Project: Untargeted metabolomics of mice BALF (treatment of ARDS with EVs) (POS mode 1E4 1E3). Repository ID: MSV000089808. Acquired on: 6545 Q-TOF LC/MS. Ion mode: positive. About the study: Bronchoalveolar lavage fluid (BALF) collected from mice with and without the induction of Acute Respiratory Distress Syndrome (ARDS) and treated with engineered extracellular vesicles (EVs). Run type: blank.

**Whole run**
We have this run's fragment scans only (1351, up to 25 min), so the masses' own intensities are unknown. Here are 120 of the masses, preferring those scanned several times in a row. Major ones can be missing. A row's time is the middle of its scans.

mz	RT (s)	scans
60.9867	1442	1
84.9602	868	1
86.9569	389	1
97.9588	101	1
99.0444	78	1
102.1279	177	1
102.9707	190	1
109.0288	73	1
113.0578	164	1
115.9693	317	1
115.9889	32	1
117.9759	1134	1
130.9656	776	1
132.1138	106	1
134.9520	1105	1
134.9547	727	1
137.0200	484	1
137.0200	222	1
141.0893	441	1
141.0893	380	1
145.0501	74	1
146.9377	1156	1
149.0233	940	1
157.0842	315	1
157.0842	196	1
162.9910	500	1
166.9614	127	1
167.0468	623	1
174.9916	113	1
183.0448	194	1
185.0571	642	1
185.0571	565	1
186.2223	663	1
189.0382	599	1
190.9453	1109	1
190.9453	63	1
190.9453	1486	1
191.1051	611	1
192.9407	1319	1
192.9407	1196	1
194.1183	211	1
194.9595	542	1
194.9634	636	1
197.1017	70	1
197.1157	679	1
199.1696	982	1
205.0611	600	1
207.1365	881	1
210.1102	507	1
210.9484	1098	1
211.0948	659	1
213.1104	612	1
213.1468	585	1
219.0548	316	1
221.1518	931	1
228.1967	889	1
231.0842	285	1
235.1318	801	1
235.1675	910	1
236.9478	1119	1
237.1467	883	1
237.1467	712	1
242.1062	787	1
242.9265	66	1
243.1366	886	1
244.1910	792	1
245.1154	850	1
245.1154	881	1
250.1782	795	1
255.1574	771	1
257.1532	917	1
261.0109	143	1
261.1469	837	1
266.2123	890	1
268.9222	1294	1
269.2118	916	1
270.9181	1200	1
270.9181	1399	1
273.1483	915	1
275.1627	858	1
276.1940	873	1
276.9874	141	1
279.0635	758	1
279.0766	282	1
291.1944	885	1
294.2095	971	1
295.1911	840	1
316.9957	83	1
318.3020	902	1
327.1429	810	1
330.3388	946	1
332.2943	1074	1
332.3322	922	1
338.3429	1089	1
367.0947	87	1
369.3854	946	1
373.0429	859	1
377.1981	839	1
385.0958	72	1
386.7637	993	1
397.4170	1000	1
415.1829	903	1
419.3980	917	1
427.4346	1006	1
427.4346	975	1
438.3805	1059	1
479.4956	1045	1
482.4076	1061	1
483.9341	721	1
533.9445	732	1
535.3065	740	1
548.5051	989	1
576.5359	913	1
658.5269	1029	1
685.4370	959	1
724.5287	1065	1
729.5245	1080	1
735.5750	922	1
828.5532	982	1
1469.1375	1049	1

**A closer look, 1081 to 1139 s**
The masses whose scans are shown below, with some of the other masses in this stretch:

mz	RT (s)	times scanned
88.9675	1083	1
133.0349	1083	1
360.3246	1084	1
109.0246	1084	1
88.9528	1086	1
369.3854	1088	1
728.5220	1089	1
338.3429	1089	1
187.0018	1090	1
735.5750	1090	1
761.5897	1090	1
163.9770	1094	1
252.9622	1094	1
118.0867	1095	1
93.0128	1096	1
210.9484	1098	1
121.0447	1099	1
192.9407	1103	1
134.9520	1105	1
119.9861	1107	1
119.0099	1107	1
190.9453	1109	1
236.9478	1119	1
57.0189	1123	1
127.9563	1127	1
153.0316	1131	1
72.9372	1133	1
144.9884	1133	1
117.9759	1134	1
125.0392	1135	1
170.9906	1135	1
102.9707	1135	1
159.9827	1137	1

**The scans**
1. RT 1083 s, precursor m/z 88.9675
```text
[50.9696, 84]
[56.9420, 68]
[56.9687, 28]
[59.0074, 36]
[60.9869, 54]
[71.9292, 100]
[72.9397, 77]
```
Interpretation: Likely inorganic or metal-containing ion. (p = 0.80)

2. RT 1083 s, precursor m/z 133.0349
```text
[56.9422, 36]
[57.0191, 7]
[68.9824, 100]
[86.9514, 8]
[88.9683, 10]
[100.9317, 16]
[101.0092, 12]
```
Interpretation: Likely magnesium adduct ion: MgC3H9O4+. (p = 0.74)

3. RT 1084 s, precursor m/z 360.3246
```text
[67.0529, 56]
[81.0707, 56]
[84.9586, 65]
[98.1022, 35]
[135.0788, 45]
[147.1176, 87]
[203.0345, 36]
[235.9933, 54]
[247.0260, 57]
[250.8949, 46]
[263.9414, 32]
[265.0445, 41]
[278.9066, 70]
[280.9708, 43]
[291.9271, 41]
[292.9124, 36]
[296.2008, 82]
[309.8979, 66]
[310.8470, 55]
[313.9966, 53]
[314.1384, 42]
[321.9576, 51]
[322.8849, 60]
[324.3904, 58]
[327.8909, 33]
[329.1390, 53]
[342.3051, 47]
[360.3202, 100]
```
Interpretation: Tentative composition C22H43NNaO+. This ion alone may not settle the call. Much of the strong signal is not assigned to this ion.

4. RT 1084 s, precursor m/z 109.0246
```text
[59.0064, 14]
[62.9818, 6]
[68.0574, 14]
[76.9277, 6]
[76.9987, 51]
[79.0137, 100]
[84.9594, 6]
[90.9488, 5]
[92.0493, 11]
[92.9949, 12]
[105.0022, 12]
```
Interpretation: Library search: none. Formula: undetermined. Losses from the precursor: CH2O to 79.0137, CH4O to 76.9987.

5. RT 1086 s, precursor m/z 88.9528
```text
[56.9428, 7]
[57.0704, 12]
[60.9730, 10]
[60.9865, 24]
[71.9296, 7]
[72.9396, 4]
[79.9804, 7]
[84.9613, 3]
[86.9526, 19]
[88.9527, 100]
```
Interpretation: Likely inorganic or metal-containing ion. (p = 0.80)

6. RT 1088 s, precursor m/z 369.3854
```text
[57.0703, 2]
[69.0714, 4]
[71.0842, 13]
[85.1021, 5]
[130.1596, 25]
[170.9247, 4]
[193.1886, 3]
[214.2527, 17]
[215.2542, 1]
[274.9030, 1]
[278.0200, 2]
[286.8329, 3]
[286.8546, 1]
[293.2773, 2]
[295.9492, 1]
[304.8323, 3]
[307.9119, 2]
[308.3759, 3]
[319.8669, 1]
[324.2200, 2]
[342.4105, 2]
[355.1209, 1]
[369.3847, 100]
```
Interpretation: Tentative composition C23H49N2O+. (p = 0.71).
Assigned peaks: 57.0703 C4H9+ | 69.0714 C5H9+ | 71.0842 C5H11+ | 85.1021 C6H13+ | 130.1596 C8H20N+ | 214.2527 C14H32N+ | 369.3847 precursor

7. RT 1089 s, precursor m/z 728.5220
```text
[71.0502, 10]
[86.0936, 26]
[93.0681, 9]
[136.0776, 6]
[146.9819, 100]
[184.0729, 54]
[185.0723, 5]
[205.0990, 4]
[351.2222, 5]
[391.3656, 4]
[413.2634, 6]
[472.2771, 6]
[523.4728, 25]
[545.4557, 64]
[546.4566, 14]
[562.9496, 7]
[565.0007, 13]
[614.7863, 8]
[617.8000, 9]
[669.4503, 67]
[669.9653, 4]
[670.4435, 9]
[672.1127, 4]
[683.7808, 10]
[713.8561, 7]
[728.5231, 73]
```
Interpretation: C38H76NNaO8P+; most likely C38H76NO8P as [M+Na]+. No structure assigned. (p = 0.71).
Assigned peaks: 71.0502 C4H7O+ | 146.9819 C2H5NaO4P+ | 413.2634 C19H42O7P+ | 472.2771 C22H44NNaO6P+ | 669.4503 C35H67NaO8P+ | 670.4435 C34H66NNaO8P+ | 728.5231 precursor

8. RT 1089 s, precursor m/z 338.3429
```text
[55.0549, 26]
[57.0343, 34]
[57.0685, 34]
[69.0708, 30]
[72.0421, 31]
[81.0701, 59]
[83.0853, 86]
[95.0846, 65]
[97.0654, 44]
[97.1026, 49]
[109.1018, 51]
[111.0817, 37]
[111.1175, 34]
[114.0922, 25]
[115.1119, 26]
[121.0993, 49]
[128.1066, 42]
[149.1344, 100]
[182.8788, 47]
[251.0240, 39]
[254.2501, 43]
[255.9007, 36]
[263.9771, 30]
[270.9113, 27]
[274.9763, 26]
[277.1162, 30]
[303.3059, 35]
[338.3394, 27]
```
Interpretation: Ion formula C22H44NO+; adduct and structure open. (p = 0.97).
Assigned peaks: 55.0549 C4H7+ | 57.0343 C3H5O+ | 57.0685 C4H9+ | 69.0708 C5H9+ | 81.0701 C6H9+ | 83.0853 C6H11+ | 95.0846 C7H11+ | 97.0654 C6H9O+ | 97.1026 C7H13+ | 109.1018 C8H13+ | 111.0817 C7H11O+ | 111.1175 C8H15+ | 114.0922 C6H12NO+ | 115.1119 C7H15O+ | 128.1066 C7H14NO+ | 254.2501 C16H32NO+ | 303.3059 C22H39+ | 338.3394 precursor

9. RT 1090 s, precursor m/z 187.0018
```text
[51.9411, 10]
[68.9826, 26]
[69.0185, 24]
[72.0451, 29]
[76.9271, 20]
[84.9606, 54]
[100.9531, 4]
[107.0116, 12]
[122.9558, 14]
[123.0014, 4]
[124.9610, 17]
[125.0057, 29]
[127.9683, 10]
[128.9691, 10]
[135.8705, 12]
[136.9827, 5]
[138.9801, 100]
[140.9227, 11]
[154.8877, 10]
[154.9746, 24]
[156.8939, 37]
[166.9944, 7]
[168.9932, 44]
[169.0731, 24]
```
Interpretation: Tentative composition C3H8O7P+. This scan alone may not settle the call. Much of the strong signal is not assigned to this ion.

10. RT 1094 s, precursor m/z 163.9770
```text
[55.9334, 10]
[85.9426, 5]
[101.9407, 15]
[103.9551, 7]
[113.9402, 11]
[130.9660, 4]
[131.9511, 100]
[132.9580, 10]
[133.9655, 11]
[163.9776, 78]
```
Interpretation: Likely inorganic or metal-containing ion. (p = 0.80)

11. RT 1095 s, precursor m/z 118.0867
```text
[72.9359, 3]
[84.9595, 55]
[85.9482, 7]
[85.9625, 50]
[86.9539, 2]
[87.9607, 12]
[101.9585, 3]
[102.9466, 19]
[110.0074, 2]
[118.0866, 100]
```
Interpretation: Likely inorganic or metal-containing ion. (p = 0.80)

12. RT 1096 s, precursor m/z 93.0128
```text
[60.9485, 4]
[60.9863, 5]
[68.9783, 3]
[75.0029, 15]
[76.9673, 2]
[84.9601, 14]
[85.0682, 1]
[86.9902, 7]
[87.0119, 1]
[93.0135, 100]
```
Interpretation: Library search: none. Formula: undetermined. Losses from the precursor: H2O to 75.0029, CH4O to 60.9863.

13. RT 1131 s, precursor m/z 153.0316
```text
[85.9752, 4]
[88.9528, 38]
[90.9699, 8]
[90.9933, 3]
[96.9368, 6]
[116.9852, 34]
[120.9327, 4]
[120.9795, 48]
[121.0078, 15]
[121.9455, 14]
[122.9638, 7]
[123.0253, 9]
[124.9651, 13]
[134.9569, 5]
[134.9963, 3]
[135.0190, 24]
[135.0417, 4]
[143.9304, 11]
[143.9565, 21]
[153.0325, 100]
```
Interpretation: Likely inorganic or metal-containing ion. (p = 0.80)

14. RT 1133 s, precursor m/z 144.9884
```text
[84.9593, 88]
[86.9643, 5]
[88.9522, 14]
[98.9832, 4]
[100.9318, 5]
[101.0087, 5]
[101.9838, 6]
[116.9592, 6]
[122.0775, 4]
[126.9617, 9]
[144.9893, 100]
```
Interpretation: Likely inorganic or metal-containing ion. (p = 0.80)

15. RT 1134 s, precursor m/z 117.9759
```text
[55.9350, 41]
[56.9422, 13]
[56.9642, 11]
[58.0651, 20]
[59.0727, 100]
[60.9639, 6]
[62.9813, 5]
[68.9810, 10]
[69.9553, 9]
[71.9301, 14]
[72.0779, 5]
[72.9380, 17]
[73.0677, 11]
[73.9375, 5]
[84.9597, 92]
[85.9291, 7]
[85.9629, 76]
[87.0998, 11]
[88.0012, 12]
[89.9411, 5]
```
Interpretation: Likely inorganic or metal-containing ion. (p = 0.80)

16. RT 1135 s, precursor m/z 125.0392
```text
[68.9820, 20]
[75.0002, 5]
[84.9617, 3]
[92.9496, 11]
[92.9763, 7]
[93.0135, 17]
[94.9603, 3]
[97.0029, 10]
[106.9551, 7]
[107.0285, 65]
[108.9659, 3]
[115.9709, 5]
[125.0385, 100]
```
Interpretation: Likely aluminium adduct ion: AlC2H10O4+. (p = 0.79)

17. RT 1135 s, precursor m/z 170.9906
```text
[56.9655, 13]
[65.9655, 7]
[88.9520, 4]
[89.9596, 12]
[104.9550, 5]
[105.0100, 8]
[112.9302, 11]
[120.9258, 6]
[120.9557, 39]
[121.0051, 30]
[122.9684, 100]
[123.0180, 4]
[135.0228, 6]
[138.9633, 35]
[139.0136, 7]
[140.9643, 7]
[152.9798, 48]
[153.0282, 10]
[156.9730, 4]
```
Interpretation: Likely inorganic or metal-containing ion. (p = 0.80)

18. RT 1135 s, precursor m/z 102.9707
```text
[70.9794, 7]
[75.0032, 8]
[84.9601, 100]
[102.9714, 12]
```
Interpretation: Likely inorganic or metal-containing ion. (p = 0.80)

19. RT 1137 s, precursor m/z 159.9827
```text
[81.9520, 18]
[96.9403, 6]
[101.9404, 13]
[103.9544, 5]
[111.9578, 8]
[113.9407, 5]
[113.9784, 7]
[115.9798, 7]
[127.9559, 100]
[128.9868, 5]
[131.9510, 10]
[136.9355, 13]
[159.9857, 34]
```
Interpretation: Likely inorganic or metal-containing ion. (p = 0.80)

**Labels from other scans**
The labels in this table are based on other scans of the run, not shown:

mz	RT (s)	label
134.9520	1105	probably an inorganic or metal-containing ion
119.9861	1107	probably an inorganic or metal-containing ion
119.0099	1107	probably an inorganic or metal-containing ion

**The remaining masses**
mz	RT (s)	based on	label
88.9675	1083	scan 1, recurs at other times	probably an inorganic or metal-containing ion (perhaps background, or a peak's tail)
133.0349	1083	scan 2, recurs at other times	probably a magnesium adduct ion (perhaps background, or a peak's tail)
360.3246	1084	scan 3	tentatively C22H43NNaO+ (the spectrum may be mixed)
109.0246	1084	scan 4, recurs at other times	unlabelled (perhaps background, or a peak's tail)
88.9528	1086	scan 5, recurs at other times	probably an inorganic or metal-containing ion (perhaps background, or a peak's tail)
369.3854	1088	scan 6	tentatively C23H49N2O+
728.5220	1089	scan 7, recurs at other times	probably C38H76NO8P [M+Na]+ (perhaps background, or a peak's tail)
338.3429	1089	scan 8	C22H44NO+
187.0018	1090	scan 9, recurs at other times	tentatively C3H8O7P+ (the spectrum may be mixed) (perhaps background, or a peak's tail)
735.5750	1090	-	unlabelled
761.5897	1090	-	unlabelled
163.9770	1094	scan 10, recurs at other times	probably an inorganic or metal-containing ion (perhaps background, or a peak's tail)
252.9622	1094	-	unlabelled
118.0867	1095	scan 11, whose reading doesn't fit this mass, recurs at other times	unlabelled (perhaps background, or a peak's tail)
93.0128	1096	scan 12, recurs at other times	unlabelled (perhaps background, or a peak's tail)
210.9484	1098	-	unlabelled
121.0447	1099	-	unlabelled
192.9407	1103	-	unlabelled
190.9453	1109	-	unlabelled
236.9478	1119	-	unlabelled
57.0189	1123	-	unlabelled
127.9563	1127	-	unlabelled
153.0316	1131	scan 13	probably an inorganic or metal-containing ion
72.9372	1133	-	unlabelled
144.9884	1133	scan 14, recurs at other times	probably an inorganic or metal-containing ion (perhaps background, or a peak's tail)
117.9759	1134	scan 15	probably an inorganic or metal-containing ion
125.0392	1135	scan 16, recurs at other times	probably an aluminium adduct ion (perhaps background, or a peak's tail)
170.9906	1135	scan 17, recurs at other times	probably an inorganic or metal-containing ion (perhaps background, or a peak's tail)
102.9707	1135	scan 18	probably an inorganic or metal-containing ion
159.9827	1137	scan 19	probably an inorganic or metal-containing ion